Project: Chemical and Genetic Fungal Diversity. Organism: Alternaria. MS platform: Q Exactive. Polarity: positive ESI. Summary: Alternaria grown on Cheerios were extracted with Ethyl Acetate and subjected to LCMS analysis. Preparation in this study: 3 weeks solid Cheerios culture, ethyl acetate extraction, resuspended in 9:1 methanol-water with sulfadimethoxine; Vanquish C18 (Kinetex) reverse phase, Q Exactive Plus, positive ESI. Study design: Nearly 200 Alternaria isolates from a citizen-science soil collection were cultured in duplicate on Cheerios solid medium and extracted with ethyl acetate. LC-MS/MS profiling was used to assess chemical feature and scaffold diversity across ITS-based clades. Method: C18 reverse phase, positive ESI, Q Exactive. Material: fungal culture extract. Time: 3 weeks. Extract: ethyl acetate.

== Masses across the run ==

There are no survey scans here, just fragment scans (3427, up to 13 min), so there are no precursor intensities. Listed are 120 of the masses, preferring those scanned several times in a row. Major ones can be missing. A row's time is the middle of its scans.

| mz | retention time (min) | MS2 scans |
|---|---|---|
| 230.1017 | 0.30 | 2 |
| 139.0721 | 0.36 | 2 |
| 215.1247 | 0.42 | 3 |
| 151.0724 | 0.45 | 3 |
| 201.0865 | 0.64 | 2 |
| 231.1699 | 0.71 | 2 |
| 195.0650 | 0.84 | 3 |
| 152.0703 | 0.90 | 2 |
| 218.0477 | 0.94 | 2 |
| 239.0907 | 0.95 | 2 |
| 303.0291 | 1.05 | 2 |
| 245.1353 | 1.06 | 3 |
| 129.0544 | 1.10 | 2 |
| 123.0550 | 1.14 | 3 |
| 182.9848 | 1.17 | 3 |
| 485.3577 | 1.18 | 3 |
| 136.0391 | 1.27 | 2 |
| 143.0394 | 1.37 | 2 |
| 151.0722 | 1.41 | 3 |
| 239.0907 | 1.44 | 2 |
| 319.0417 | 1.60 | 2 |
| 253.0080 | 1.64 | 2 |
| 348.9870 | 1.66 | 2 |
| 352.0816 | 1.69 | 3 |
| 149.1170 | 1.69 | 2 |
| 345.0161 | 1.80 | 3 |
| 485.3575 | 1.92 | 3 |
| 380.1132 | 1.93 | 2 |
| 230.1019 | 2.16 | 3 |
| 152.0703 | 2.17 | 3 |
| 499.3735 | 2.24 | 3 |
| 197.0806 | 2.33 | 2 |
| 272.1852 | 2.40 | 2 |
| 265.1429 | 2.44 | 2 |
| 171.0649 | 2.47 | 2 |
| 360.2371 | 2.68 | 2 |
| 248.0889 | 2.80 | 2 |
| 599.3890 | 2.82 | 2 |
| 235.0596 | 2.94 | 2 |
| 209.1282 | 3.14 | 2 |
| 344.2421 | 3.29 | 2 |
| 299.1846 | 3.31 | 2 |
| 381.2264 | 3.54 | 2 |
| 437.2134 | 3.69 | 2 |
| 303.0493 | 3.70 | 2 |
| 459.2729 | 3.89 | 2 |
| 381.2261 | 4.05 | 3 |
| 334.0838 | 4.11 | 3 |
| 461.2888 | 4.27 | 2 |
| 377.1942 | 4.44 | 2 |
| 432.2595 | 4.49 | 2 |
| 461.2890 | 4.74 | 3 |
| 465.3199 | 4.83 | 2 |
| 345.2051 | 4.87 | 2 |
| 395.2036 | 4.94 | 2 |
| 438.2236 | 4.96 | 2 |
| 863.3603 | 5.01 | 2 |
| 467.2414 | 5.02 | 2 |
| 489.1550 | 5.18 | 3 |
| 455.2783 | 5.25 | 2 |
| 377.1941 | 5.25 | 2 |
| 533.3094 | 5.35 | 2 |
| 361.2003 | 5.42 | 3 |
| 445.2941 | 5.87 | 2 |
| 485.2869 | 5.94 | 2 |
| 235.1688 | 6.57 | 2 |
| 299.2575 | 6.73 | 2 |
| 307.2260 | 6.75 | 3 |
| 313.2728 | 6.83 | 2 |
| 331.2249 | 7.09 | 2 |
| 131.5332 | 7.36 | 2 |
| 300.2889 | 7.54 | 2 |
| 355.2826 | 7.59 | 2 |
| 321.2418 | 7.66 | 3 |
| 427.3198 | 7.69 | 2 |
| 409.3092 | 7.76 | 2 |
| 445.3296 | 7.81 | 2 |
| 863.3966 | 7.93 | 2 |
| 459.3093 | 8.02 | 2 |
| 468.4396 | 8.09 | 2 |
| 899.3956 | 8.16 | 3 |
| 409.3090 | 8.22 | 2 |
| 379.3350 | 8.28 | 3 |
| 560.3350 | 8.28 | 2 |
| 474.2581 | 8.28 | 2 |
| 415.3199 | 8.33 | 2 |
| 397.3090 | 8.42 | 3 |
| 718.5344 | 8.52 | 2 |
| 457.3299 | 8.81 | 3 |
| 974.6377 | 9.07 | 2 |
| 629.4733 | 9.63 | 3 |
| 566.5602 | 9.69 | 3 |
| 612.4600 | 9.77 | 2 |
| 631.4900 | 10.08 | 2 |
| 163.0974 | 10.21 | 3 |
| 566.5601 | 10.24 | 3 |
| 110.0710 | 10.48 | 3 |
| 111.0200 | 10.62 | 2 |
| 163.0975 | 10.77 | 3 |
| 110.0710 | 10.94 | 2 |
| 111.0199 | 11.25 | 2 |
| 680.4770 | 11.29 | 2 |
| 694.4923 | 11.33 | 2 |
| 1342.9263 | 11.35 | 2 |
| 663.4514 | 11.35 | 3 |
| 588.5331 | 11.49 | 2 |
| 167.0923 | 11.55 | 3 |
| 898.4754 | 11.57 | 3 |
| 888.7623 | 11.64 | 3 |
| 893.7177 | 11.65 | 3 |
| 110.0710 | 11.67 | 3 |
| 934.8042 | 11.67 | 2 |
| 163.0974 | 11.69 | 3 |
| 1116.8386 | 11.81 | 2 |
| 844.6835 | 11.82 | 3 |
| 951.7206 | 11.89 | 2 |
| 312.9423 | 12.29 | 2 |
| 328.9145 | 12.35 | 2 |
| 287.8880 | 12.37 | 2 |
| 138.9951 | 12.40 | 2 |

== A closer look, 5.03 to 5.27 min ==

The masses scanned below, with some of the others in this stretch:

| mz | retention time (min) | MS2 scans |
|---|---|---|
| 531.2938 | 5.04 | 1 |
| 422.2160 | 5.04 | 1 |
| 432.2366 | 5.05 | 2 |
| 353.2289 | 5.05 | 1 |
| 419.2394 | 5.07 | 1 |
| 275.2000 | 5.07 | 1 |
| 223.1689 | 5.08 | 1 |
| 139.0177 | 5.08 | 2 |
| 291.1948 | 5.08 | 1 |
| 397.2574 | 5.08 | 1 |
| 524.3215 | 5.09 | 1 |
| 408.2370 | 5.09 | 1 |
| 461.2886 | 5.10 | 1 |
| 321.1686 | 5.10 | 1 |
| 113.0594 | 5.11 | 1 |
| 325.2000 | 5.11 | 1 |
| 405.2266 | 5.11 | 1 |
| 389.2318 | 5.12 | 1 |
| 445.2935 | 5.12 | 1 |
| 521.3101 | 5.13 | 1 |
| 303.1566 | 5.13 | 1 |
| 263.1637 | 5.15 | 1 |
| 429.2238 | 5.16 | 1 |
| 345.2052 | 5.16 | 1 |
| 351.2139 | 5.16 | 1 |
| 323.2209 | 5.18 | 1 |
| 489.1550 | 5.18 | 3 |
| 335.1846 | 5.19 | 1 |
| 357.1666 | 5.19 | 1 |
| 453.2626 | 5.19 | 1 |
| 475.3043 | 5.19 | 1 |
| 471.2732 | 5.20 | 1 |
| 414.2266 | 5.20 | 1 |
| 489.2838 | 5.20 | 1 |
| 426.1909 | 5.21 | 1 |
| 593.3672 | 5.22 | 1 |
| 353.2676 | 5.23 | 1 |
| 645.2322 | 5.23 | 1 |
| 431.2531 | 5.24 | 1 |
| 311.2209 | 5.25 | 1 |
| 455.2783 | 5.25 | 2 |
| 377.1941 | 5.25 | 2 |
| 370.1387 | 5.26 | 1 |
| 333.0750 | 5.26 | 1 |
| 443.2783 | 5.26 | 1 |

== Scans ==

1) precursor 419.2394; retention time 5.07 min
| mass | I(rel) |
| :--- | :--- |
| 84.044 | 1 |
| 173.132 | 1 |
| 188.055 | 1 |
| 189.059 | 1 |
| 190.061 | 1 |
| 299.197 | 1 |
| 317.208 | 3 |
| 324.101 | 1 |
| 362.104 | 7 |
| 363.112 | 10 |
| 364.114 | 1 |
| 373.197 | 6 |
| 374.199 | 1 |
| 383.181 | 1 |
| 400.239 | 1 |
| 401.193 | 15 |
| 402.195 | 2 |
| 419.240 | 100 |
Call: Ion C22H36NaO6+, likely [M+Na]+ of C22H36O6; structure open.

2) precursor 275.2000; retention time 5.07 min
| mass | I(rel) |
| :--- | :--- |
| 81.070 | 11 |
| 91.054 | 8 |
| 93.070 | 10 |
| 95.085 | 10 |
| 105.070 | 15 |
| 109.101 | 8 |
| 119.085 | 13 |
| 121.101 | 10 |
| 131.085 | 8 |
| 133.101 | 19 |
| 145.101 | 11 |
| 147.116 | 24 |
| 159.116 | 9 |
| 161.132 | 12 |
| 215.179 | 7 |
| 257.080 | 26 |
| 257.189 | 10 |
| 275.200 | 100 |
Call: The ion is C18H27O2+.
Peak formulas, by exact mass:
275.200: precursor
257.189: C18H25O+ (loss of H2O)
215.179: C16H23+ (loss of C2H4O2)
161.132: C12H17+
159.116: C12H15+
147.116: C11H15+
145.101: C11H13+
133.101: C10H13+
131.085: C10H11+
119.085: C9H11+
109.101: C8H13+
105.070: C8H9+
95.085: C7H11+
93.070: C7H9+
91.054: C7H7+
81.070: C6H9+

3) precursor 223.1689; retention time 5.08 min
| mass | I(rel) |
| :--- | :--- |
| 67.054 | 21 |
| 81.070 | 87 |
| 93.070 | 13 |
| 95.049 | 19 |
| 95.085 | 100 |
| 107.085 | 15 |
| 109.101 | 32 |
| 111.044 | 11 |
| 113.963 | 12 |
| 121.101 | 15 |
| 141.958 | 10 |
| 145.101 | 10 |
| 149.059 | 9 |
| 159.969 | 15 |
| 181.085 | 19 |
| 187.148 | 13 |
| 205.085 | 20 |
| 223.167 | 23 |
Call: The ion is C14H23O2+.
Peak formulas, by exact mass:
223.167: precursor
187.148: C14H19+ (loss of 2 H2O)
145.101: C11H13+
111.044: C6H7O2+
109.101: C8H13+
107.085: C8H11+
95.085: C7H11+
95.049: C6H7O+
93.070: C7H9+
81.070: C6H9+
67.054: C5H7+

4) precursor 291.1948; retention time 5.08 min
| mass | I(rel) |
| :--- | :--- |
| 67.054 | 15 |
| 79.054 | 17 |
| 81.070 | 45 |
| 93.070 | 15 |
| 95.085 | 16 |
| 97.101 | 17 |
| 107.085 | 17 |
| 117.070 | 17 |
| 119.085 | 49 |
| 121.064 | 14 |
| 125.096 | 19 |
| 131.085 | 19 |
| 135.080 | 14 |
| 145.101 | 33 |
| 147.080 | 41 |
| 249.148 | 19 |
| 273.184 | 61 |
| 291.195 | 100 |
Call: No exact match. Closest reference: FA 18:2;O3 ([M+H-2H2O]+ 293.2111), shifted by -2.0157 (-H2). 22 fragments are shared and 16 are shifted. Ion formula C18H27O3+. The link is tentative.
Peak formulas, by exact mass:
291.195: precursor
273.184: C18H25O2+ (loss of H2O)
147.080: C10H11O+
145.101: C11H13+
135.080: C9H11O+
131.085: C10H11+
125.096: C8H13O+
121.064: C8H9O+
119.085: C9H11+
117.070: C9H9+
107.085: C8H11+
97.101: C7H13+
95.085: C7H11+
93.070: C7H9+
81.070: C6H9+
79.054: C6H7+
67.054: C5H7+

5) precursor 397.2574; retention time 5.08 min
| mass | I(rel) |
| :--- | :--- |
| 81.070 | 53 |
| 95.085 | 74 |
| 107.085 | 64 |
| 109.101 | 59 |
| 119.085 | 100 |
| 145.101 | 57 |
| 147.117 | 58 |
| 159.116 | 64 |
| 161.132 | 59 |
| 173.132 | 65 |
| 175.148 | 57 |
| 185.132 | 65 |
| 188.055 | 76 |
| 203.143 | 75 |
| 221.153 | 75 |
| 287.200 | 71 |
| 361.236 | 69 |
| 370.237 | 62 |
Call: Elutes with scan 1, and together they fit one molecule, C22H36O6, as [M+Na]+ there and [M+H]+ here. The ion is then C22H37O6+.
Peak formulas, by exact mass:
361.236: C22H33O4+ (loss of 2 H2O)
287.200: C19H27O2+
221.153: C14H21O2+
203.143: C14H19O+
185.132: C14H17+
175.148: C13H19+
173.132: C13H17+
161.132: C12H17+
159.116: C12H15+
147.117: C11H15+
145.101: C11H13+
119.085: C9H11+
109.101: C8H13+
107.085: C8H11+
95.085: C7H11+
81.070: C6H9+

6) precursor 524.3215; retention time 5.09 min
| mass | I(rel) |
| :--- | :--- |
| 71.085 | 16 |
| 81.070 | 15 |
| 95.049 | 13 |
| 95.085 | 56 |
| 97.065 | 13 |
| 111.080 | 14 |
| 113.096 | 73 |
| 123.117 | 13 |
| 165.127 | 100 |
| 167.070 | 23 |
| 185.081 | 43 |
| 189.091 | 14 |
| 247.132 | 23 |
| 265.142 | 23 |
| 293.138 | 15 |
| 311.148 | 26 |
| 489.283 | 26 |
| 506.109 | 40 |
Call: Small ions: 167.070 C9H11O3+, 165.127 C11H17O+, 123.117 C9H15+, 113.096 C7H13O+, 111.080 C7H11O+, 97.065 C6H9O+, 95.085 C7H11+, 95.049 C6H7O+, 81.070 C6H9+, 71.085 C5H11+. Candidate ion formulas, none certain: C28H46NO8+ 0.39. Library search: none.

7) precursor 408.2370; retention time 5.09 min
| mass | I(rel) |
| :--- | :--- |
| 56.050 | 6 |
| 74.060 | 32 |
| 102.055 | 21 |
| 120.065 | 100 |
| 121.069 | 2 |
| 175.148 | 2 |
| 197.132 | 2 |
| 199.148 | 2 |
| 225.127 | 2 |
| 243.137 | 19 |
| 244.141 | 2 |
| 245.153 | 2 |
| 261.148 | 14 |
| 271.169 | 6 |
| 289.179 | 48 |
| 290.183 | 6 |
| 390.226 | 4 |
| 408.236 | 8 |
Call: Ion C22H34NO6+, likely [M+H]+ of C22H33NO6; structure open.
Peak formulas, by exact mass:
408.236: precursor
390.226: C22H32NO5+ (loss of H2O)
289.179: C18H25O3+
271.169: C18H23O2+
261.148: C16H21O3+
243.137: C16H19O2+
120.065: C4H10NO3+
102.055: C4H8NO2+
74.060: C3H8NO+
56.050: C3H6N+

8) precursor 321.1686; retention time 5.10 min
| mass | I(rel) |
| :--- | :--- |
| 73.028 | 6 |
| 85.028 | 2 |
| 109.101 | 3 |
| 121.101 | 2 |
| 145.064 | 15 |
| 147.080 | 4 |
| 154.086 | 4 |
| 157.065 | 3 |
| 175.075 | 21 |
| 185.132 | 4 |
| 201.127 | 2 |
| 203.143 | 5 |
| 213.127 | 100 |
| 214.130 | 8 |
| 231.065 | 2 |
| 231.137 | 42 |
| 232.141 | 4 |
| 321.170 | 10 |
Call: Ion C18H25O5+, likely [M+H]+ of C18H24O5; structure open.
Peak formulas, by exact mass:
321.170: precursor
231.137: C15H19O2+ (loss of C3H6O3)
213.127: C15H17O+
203.143: C14H19O+
185.132: C14H17+
175.075: C11H11O2+
145.064: C10H9O+
73.028: C3H5O2+

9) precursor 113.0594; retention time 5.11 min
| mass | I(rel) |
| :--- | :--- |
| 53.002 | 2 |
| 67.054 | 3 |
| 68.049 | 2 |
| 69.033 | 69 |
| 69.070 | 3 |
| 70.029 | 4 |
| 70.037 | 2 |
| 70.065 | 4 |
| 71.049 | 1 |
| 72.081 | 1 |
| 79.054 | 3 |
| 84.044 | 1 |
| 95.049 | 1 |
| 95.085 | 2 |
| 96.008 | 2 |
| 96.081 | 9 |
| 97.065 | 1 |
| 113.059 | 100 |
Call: [M+H-H2O]+ of C6H10O3; best candidate, uncertain: (Hydroxyethyl)methacrylate, C=C(C)C(=O)OCCO.
Peak formulas, by exact mass:
113.059: precursor
69.070: C5H9+ (loss of CO2)
69.033: C4H5O+ (loss of C2H4O)
Candidates for C6H10O3 [M+H-H2O]+, with the chance of each:
(Hydroxyethyl)methacrylate, C=C(C)C(=O)OCCO 0.67
none of these 0.33

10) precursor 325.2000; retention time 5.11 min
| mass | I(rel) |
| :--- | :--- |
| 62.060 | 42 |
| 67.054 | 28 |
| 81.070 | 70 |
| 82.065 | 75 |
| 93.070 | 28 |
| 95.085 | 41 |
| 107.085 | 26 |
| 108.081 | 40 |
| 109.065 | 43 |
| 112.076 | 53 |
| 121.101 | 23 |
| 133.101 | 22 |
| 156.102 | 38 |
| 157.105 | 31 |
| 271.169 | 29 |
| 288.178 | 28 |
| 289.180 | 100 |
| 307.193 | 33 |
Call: The ion is C18H29O5+.
Peak formulas, by exact mass:
289.180: C18H25O3+ (loss of 2 H2O)
271.169: C18H23O2+ (loss of 3 H2O)
133.101: C10H13+
109.065: C7H9O+
107.085: C8H11+
95.085: C7H11+
93.070: C7H9+
81.070: C6H9+
67.054: C5H7+

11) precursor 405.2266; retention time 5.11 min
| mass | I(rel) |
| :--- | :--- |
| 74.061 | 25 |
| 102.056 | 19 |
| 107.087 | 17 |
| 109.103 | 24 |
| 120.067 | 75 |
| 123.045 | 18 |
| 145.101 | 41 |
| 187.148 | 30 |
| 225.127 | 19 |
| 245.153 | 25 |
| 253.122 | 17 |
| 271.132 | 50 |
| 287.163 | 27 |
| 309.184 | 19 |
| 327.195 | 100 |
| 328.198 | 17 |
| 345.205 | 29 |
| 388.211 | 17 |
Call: Ion C23H33O6+, likely [M+H]+ of C23H32O6; structure open.
Peak formulas, by exact mass:
345.205: C21H29O4+ (loss of C2H4O2)
327.195: C21H27O3+ (loss of C2H6O3)
309.184: C21H25O2+
287.163: C18H23O3+
271.132: C17H19O3+
245.153: C16H21O2+
225.127: C16H17O+
187.148: C14H19+
145.101: C11H13+
Candidates for C23H32O6 [M+H]+, with the chance of each:
CC(=O)OC1CC(=O)C2(C)C3CC4=C(OC(C)CC4=O)OC3(C)CCC2C1(C)C 0.14
none of these 0.86

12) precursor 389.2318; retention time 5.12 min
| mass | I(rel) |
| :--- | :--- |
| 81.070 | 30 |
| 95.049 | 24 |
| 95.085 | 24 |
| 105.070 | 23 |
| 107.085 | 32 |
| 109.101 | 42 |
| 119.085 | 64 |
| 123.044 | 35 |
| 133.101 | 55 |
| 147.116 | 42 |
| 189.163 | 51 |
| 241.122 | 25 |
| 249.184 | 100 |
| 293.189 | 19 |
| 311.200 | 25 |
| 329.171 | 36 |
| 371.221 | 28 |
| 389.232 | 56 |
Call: The ion is C23H33O5+.
Peak formulas, by exact mass:
389.232: precursor
371.221: C23H31O4+ (loss of H2O)
311.200: C21H27O2+ (loss of C2H6O3)
293.189: C21H25O+
249.184: C16H25O2+
241.122: C16H17O2+
189.163: C14H21+
147.116: C11H15+
133.101: C10H13+
123.044: C7H7O2+
119.085: C9H11+
109.101: C8H13+
107.085: C8H11+
105.070: C8H9+
95.085: C7H11+
95.049: C6H7O+
81.070: C6H9+

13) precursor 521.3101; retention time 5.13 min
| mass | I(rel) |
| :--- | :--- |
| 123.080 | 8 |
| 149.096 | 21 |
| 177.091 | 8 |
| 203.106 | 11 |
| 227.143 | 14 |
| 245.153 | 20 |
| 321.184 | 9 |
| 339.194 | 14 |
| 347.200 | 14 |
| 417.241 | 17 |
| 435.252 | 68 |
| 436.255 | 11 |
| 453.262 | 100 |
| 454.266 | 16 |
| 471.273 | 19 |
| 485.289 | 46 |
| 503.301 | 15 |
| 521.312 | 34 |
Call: Ion formula probably C29H45O8+.
Peak formulas, by exact mass:
521.312: precursor
503.301: C29H43O7+ (loss of H2O)
485.289: C29H41O6+ (loss of 2 H2O)
471.273: C28H39O6+
453.262: C28H37O5+
435.252: C28H35O4+
417.241: C28H33O3+
245.153: C16H21O2+
227.143: C16H19O+
203.106: C13H15O2+
177.091: C11H13O2+
149.096: C10H13O+
123.080: C8H11O+

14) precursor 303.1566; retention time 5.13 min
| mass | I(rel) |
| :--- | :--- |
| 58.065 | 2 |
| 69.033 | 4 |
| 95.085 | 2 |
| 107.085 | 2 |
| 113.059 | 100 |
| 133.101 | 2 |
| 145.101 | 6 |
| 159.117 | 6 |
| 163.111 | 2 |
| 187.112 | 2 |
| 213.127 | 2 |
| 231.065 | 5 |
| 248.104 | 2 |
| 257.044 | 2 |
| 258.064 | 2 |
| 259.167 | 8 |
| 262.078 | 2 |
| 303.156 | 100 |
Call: Likely CC1CCCC=CC2CC(O)CC2C(O)C=CC(=O)O1 (C16H24O4, [M+Na]+).
Peak formulas, by exact mass:
303.156: precursor
259.167: C15H24NaO2+ (loss of CO2)
159.117: C12H15+
145.101: C11H13+
113.059: C6H9O2+
Candidates for C16H24O4 [M+Na]+, with the chance of each:
CC1CCCC=CC2CC(O)CC2C(O)C=CC(=O)O1 0.71
CC1CCC2C(C)C(=O)OC34CC23C1CCC(C)(O)O4 0.07
none of these 0.22

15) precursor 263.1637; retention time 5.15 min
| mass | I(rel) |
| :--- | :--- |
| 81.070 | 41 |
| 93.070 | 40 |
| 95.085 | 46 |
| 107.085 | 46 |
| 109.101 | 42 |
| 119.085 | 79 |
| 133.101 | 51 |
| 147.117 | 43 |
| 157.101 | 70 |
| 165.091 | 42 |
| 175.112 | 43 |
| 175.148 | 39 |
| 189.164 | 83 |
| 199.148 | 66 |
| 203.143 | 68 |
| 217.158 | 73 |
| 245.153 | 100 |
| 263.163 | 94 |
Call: The ion is C16H23O3+.
Peak formulas, by exact mass:
263.163: precursor
245.153: C16H21O2+ (loss of H2O)
217.158: C15H21O+ (loss of CH2O2)
203.143: C14H19O+ (loss of C2H4O2)
199.148: C15H19+ (loss of CH2O2 + H2O)
189.164: C14H21+ (loss of C2H2O3)
175.148: C13H19+ (loss of C3H4O3)
175.112: C12H15O+ (loss of C4H8O2)
165.091: C10H13O2+ (loss of C6H10O)
157.101: C12H13+
147.117: C11H15+
133.101: C10H13+
119.085: C9H11+
109.101: C8H13+
107.085: C8H11+
95.085: C7H11+
93.070: C7H9+
81.070: C6H9+

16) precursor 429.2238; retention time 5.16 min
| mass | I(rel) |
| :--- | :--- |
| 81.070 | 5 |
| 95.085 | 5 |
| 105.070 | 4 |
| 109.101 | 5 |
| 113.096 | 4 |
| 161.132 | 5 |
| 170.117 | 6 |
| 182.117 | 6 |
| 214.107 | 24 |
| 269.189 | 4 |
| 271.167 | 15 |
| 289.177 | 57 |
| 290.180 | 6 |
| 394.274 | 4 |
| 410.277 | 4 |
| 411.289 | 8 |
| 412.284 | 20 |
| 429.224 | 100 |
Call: Ion C23H34NaO6+, likely [M+Na]+ of C23H34O6; structure open.
Peak formulas, by exact mass:
429.224: precursor
289.177: C16H26NaO3+
271.167: C16H24NaO2+
269.189: C19H25O+
161.132: C12H17+
113.096: C7H13O+
109.101: C8H13+
105.070: C8H9+
95.085: C7H11+
81.070: C6H9+

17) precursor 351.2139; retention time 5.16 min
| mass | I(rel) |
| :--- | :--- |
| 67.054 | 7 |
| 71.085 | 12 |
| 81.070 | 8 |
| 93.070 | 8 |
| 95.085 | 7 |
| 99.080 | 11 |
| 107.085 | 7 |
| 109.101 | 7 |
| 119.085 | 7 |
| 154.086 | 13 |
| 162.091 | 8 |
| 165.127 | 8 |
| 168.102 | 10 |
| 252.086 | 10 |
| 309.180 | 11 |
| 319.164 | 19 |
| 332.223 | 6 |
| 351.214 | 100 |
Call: Small ions: 165.127 C11H17O+, 119.085 C9H11+, 109.101 C8H13+, 107.085 C8H11+, 99.080 C6H11O+, 95.085 C7H11+, 93.070 C7H9+, 81.070 C6H9+, 71.085 C5H11+, 67.054 C5H7+. Formula: undetermined. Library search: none.

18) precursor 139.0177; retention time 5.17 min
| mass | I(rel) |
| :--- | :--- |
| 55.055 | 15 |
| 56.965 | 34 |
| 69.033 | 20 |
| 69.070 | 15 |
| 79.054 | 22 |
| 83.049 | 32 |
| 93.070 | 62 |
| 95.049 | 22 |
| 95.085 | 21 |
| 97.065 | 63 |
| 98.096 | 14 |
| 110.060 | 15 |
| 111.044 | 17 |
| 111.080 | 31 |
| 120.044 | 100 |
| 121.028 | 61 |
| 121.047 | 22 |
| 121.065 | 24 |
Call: Reads as calcium adduct ion (CaC4H7N2O+). This scan alone may not settle the call.

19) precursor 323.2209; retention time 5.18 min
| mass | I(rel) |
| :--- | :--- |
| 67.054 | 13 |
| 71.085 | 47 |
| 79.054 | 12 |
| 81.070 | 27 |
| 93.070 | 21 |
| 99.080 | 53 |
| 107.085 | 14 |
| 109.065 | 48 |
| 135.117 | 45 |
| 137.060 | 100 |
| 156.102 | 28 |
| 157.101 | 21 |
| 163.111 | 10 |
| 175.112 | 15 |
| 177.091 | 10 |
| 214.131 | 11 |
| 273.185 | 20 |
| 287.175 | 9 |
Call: The ion is C19H31O4+.
Peak formulas, by exact mass:
273.185: C18H25O2+
177.091: C11H13O2+
175.112: C12H15O+
163.111: C11H15O+
157.101: C12H13+
137.060: C8H9O2+
135.117: C10H15+
109.065: C7H9O+
107.085: C8H11+
99.080: C6H11O+
93.070: C7H9+
81.070: C6H9+
79.054: C6H7+
71.085: C5H11+
67.054: C5H7+

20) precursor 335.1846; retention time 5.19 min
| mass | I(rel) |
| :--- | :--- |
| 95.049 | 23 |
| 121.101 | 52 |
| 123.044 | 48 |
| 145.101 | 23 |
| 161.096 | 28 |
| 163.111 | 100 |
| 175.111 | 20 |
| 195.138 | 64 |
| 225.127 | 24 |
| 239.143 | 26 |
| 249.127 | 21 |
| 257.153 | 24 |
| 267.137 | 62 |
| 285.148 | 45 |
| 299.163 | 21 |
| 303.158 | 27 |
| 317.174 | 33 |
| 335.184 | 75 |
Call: The ion is C19H27O5+.
Peak formulas, by exact mass:
335.184: precursor
317.174: C19H25O4+ (loss of H2O)
303.158: C18H23O4+ (loss of CH4O)
299.163: C19H23O3+ (loss of 2 H2O)
285.148: C18H21O3+
267.137: C18H19O2+
257.153: C17H21O2+ (loss of C2H6O3)
249.127: C18H17O+
239.143: C17H19O+
225.127: C16H17O+
195.138: C12H19O2+
175.111: C12H15O+
163.111: C11H15O+
161.096: C11H13O+
145.101: C11H13+
123.044: C7H7O2+
95.049: C6H7O+

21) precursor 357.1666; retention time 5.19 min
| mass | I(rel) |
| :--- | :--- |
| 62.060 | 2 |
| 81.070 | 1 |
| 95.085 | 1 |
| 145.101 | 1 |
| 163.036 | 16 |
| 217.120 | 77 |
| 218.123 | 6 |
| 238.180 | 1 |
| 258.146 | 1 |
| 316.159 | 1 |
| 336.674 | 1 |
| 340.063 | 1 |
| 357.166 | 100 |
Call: Ion C19H26NaO5+, likely [M+Na]+ of C19H26O5; structure open.
Peak formulas, by exact mass:
357.166: precursor
217.120: C12H18NaO2+
163.036: C7H8NaO3+

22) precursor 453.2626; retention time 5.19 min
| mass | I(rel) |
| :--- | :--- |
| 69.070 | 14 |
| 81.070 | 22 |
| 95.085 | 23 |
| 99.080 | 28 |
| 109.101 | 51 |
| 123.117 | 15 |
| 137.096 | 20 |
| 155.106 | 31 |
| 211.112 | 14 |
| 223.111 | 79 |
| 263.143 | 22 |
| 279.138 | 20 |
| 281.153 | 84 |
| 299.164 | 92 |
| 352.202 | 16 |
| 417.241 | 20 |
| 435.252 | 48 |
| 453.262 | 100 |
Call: The ion is C28H37O5+.
Peak formulas, by exact mass:
453.262: precursor
435.252: C28H35O4+ (loss of H2O)
417.241: C28H33O3+ (loss of 2 H2O)
352.202: C23H28O3+•
299.164: C19H23O3+
281.153: C19H21O2+
279.138: C19H19O2+
263.143: C19H19O+
223.111: C16H15O+
211.112: C15H15O+
155.106: C9H15O2+
137.096: C9H13O+
123.117: C9H15+
109.101: C8H13+
99.080: C6H11O+
95.085: C7H11+
81.070: C6H9+
69.070: C5H9+

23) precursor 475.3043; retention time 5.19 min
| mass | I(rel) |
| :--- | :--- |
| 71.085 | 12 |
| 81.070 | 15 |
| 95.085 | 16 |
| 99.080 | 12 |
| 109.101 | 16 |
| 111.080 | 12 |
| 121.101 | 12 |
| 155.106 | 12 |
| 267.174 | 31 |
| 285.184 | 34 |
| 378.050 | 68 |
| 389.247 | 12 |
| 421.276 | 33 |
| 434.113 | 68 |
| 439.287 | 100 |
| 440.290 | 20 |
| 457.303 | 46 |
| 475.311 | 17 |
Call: The ion is C28H43O6+. This scan alone may not settle the call.

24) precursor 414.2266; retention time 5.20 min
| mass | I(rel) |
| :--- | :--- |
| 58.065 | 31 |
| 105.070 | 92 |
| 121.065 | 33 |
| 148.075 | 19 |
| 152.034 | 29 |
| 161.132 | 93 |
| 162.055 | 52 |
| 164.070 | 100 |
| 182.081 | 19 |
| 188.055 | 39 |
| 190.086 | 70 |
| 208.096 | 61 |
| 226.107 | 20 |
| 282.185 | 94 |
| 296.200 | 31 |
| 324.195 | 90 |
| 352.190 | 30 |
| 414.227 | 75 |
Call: The ion is C24H32NO5+.
Peak formulas, by exact mass:
414.227: precursor
352.190: C22H26NO3+ (loss of C2H6O2)
324.195: C21H26NO2+ (loss of C3H6O3)
296.200: C20H26NO+
282.185: C19H24NO+
226.107: C11H16NO4+
208.096: C11H14NO3+
190.086: C11H12NO2+
188.055: C7H10NO5+
182.081: C9H12NO3+
164.070: C9H10NO2+
162.055: C9H8NO2+
161.132: C12H17+
152.034: C7H6NO3+
148.075: C9H10NO+
121.065: C8H9O+
105.070: C8H9+
58.065: C3H8N+

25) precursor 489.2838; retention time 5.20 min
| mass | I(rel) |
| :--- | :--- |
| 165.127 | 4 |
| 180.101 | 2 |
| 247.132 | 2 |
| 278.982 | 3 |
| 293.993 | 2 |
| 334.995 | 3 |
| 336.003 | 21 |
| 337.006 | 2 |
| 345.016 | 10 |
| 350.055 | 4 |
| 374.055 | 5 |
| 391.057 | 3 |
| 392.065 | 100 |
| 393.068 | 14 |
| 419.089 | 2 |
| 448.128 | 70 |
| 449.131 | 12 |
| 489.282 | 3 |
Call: The ion is C28H41O7+. This scan alone may not settle the call. Some main peaks are unassigned, so the spectrum may be mixed.

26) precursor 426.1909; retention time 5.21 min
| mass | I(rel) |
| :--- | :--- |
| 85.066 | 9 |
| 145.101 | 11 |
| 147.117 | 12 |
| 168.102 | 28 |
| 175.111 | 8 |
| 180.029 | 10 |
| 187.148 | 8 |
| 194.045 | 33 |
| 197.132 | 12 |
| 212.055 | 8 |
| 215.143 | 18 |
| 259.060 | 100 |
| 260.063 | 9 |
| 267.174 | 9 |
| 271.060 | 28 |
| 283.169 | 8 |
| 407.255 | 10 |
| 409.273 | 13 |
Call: Small ions: 147.117 C11H15+, 145.101 C11H13+. Candidate ion formulas, none certain: C24H28NO6+ 0.26. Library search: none.

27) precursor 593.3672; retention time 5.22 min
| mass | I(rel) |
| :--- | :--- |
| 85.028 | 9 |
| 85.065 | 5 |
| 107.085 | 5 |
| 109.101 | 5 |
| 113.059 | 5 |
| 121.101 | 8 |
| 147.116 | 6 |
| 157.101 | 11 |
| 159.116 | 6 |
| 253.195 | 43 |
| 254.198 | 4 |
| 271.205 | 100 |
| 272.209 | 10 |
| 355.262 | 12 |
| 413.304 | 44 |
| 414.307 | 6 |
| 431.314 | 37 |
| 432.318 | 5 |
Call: Tentatively CC1C2C(CC3C4CC=C5CC(O)CCC5(C)C4CCC32C)OC12CCC(C)(COC1OC(CO)C(O)C(O)C1O)O2 or a related isomer (C33H52O9, [M+H]+). Class: Steroids and steroid derivatives.
Peak formulas, by exact mass:
431.314: C27H43O4+
413.304: C27H41O3+
355.262: C24H35O2+
271.205: C19H27O+
253.195: C19H25+
159.116: C12H15+
157.101: C12H13+
147.116: C11H15+
113.059: C6H9O2+
109.101: C8H13+
107.085: C8H11+
85.065: C5H9O+
85.028: C4H5O2+

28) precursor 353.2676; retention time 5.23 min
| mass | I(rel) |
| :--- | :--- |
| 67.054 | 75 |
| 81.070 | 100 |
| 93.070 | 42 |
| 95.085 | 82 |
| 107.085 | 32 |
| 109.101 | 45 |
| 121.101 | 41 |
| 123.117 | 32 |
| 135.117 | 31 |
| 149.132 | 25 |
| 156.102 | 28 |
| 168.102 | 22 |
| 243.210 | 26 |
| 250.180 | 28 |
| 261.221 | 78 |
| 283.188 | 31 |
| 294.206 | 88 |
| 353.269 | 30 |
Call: Lipid MG 18:3 (C21H36O4, [M+H]+); chains and positions are not fixed.
Peak formulas, by exact mass:
353.269: precursor
261.221: C18H29O+ (loss of C3H8O3)
243.210: C18H27+
149.132: C11H17+
135.117: C10H15+
123.117: C9H15+
109.101: C8H13+
107.085: C8H11+
95.085: C7H11+
93.070: C7H9+
81.070: C6H9+
67.054: C5H7+

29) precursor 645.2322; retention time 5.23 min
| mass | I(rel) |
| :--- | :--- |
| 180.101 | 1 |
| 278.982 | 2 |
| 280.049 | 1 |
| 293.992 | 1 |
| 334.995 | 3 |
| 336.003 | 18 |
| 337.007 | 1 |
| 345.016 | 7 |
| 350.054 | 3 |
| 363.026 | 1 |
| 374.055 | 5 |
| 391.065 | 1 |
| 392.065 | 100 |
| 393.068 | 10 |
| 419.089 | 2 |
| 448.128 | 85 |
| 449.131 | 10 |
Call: Ion formula probably C33H39O13+. The selected precursor is its M+2 isotope peak.

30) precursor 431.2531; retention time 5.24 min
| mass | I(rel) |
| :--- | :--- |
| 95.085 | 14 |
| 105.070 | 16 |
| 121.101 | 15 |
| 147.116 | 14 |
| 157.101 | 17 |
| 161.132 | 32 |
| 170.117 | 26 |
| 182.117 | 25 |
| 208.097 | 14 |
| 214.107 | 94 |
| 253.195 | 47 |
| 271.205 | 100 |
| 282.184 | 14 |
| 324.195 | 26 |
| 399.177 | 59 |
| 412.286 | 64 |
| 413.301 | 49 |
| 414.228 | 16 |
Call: The ion is C24H35N2O5+.
Peak formulas, by exact mass:
414.228: C24H32NO5+ (loss of NH3)
324.195: C21H26NO2+
282.184: C19H24NO+
271.205: C19H27O+
253.195: C19H25+
214.107: C10H16NO4+
208.097: C11H14NO3+
182.117: C10H16NO2+
170.117: C9H16NO2+
161.132: C12H17+
157.101: C12H13+
147.116: C11H15+
105.070: C8H9+
95.085: C7H11+

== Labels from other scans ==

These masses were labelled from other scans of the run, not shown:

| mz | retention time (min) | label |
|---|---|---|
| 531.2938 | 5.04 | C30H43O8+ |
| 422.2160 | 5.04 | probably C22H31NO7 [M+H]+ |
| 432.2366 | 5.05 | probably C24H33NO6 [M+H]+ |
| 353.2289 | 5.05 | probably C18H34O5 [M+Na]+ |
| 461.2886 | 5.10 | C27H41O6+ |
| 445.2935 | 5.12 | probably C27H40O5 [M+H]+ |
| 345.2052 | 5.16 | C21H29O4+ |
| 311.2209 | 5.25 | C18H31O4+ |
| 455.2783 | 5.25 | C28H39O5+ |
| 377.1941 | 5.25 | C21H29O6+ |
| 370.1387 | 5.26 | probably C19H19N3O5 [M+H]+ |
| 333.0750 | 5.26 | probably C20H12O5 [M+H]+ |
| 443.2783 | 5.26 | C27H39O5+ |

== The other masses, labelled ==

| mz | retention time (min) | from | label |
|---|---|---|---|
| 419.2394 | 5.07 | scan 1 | probably C22H36O6 [M+Na]+ |
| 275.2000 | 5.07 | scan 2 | C18H27O2+ |
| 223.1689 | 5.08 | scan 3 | C14H23O2+ |
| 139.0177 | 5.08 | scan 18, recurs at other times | probably a calcium adduct ion (perhaps background, or a peak's tail) |
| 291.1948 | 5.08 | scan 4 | C18H27O3+ |
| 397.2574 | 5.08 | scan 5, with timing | probably [M+H]+ of the molecule that gives 419.2394 (C22H36O6) |
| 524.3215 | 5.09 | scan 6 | unlabelled |
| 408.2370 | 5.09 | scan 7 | probably C22H33NO6 [M+H]+ |
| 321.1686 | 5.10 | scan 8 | probably C18H24O5 [M+H]+ |
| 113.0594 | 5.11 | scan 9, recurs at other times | tentatively (Hydroxyethyl)methacrylate, C6H10O3 [M+H-H2O]+, usually a lab contaminant (perhaps background, or a peak's tail) |
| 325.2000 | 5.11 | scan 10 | C18H29O5+ |
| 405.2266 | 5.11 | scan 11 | probably C23H32O6 [M+H]+ |
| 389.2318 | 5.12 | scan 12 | C23H33O5+ |
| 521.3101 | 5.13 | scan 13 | tentatively C29H45O8+ |
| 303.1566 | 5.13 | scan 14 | likely CC1CCCC=CC2CC(O)CC2C(O)C=CC(=O)O1, C16H24O4 [M+Na]+ |
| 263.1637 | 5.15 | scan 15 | C16H23O3+ |
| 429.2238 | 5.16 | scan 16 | probably C23H34O6 [M+Na]+ |
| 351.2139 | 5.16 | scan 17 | unlabelled |
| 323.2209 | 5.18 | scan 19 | C19H31O4+ |
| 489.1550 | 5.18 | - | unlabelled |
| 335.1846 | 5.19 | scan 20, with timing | probably [M+H]+ of the molecule that gives 357.1666 (C19H26O5) |
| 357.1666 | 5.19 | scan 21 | probably C19H26O5 [M+Na]+ |
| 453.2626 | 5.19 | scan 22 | C28H37O5+ |
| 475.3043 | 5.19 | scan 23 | probably C28H43O6+ |
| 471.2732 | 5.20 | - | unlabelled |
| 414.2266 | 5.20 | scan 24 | C24H32NO5+ |
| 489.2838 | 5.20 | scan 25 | probably C28H41O7+ (the spectrum may be mixed) |
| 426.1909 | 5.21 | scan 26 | unlabelled |
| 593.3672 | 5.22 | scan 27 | tentatively CC1C2C(CC3C4CC=C5CC(O)CCC5(C)C4CCC32C)OC12CCC(C)(COC1OC(CO)C(O)C(O)C1O)O2 or an isomer, C33H52O9 [M+H]+ |
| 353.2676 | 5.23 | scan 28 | MG 18:3, C21H36O4 [M+H]+ |
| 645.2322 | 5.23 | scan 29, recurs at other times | perhaps an isotope peak of C33H39O13+ (perhaps background, or a peak's tail) |
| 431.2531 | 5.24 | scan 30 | C24H35N2O5+ |

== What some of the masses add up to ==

- At 5.07 min, 2 masses probably come from one molecule, C22H36O6: 419.2394 [M+Na]+ and 397.2574 [M+H]+.
- At 5.19 min, 2 masses probably come from one molecule, C19H26O5: 357.1666 [M+Na]+ and 335.1846 [M+H]+.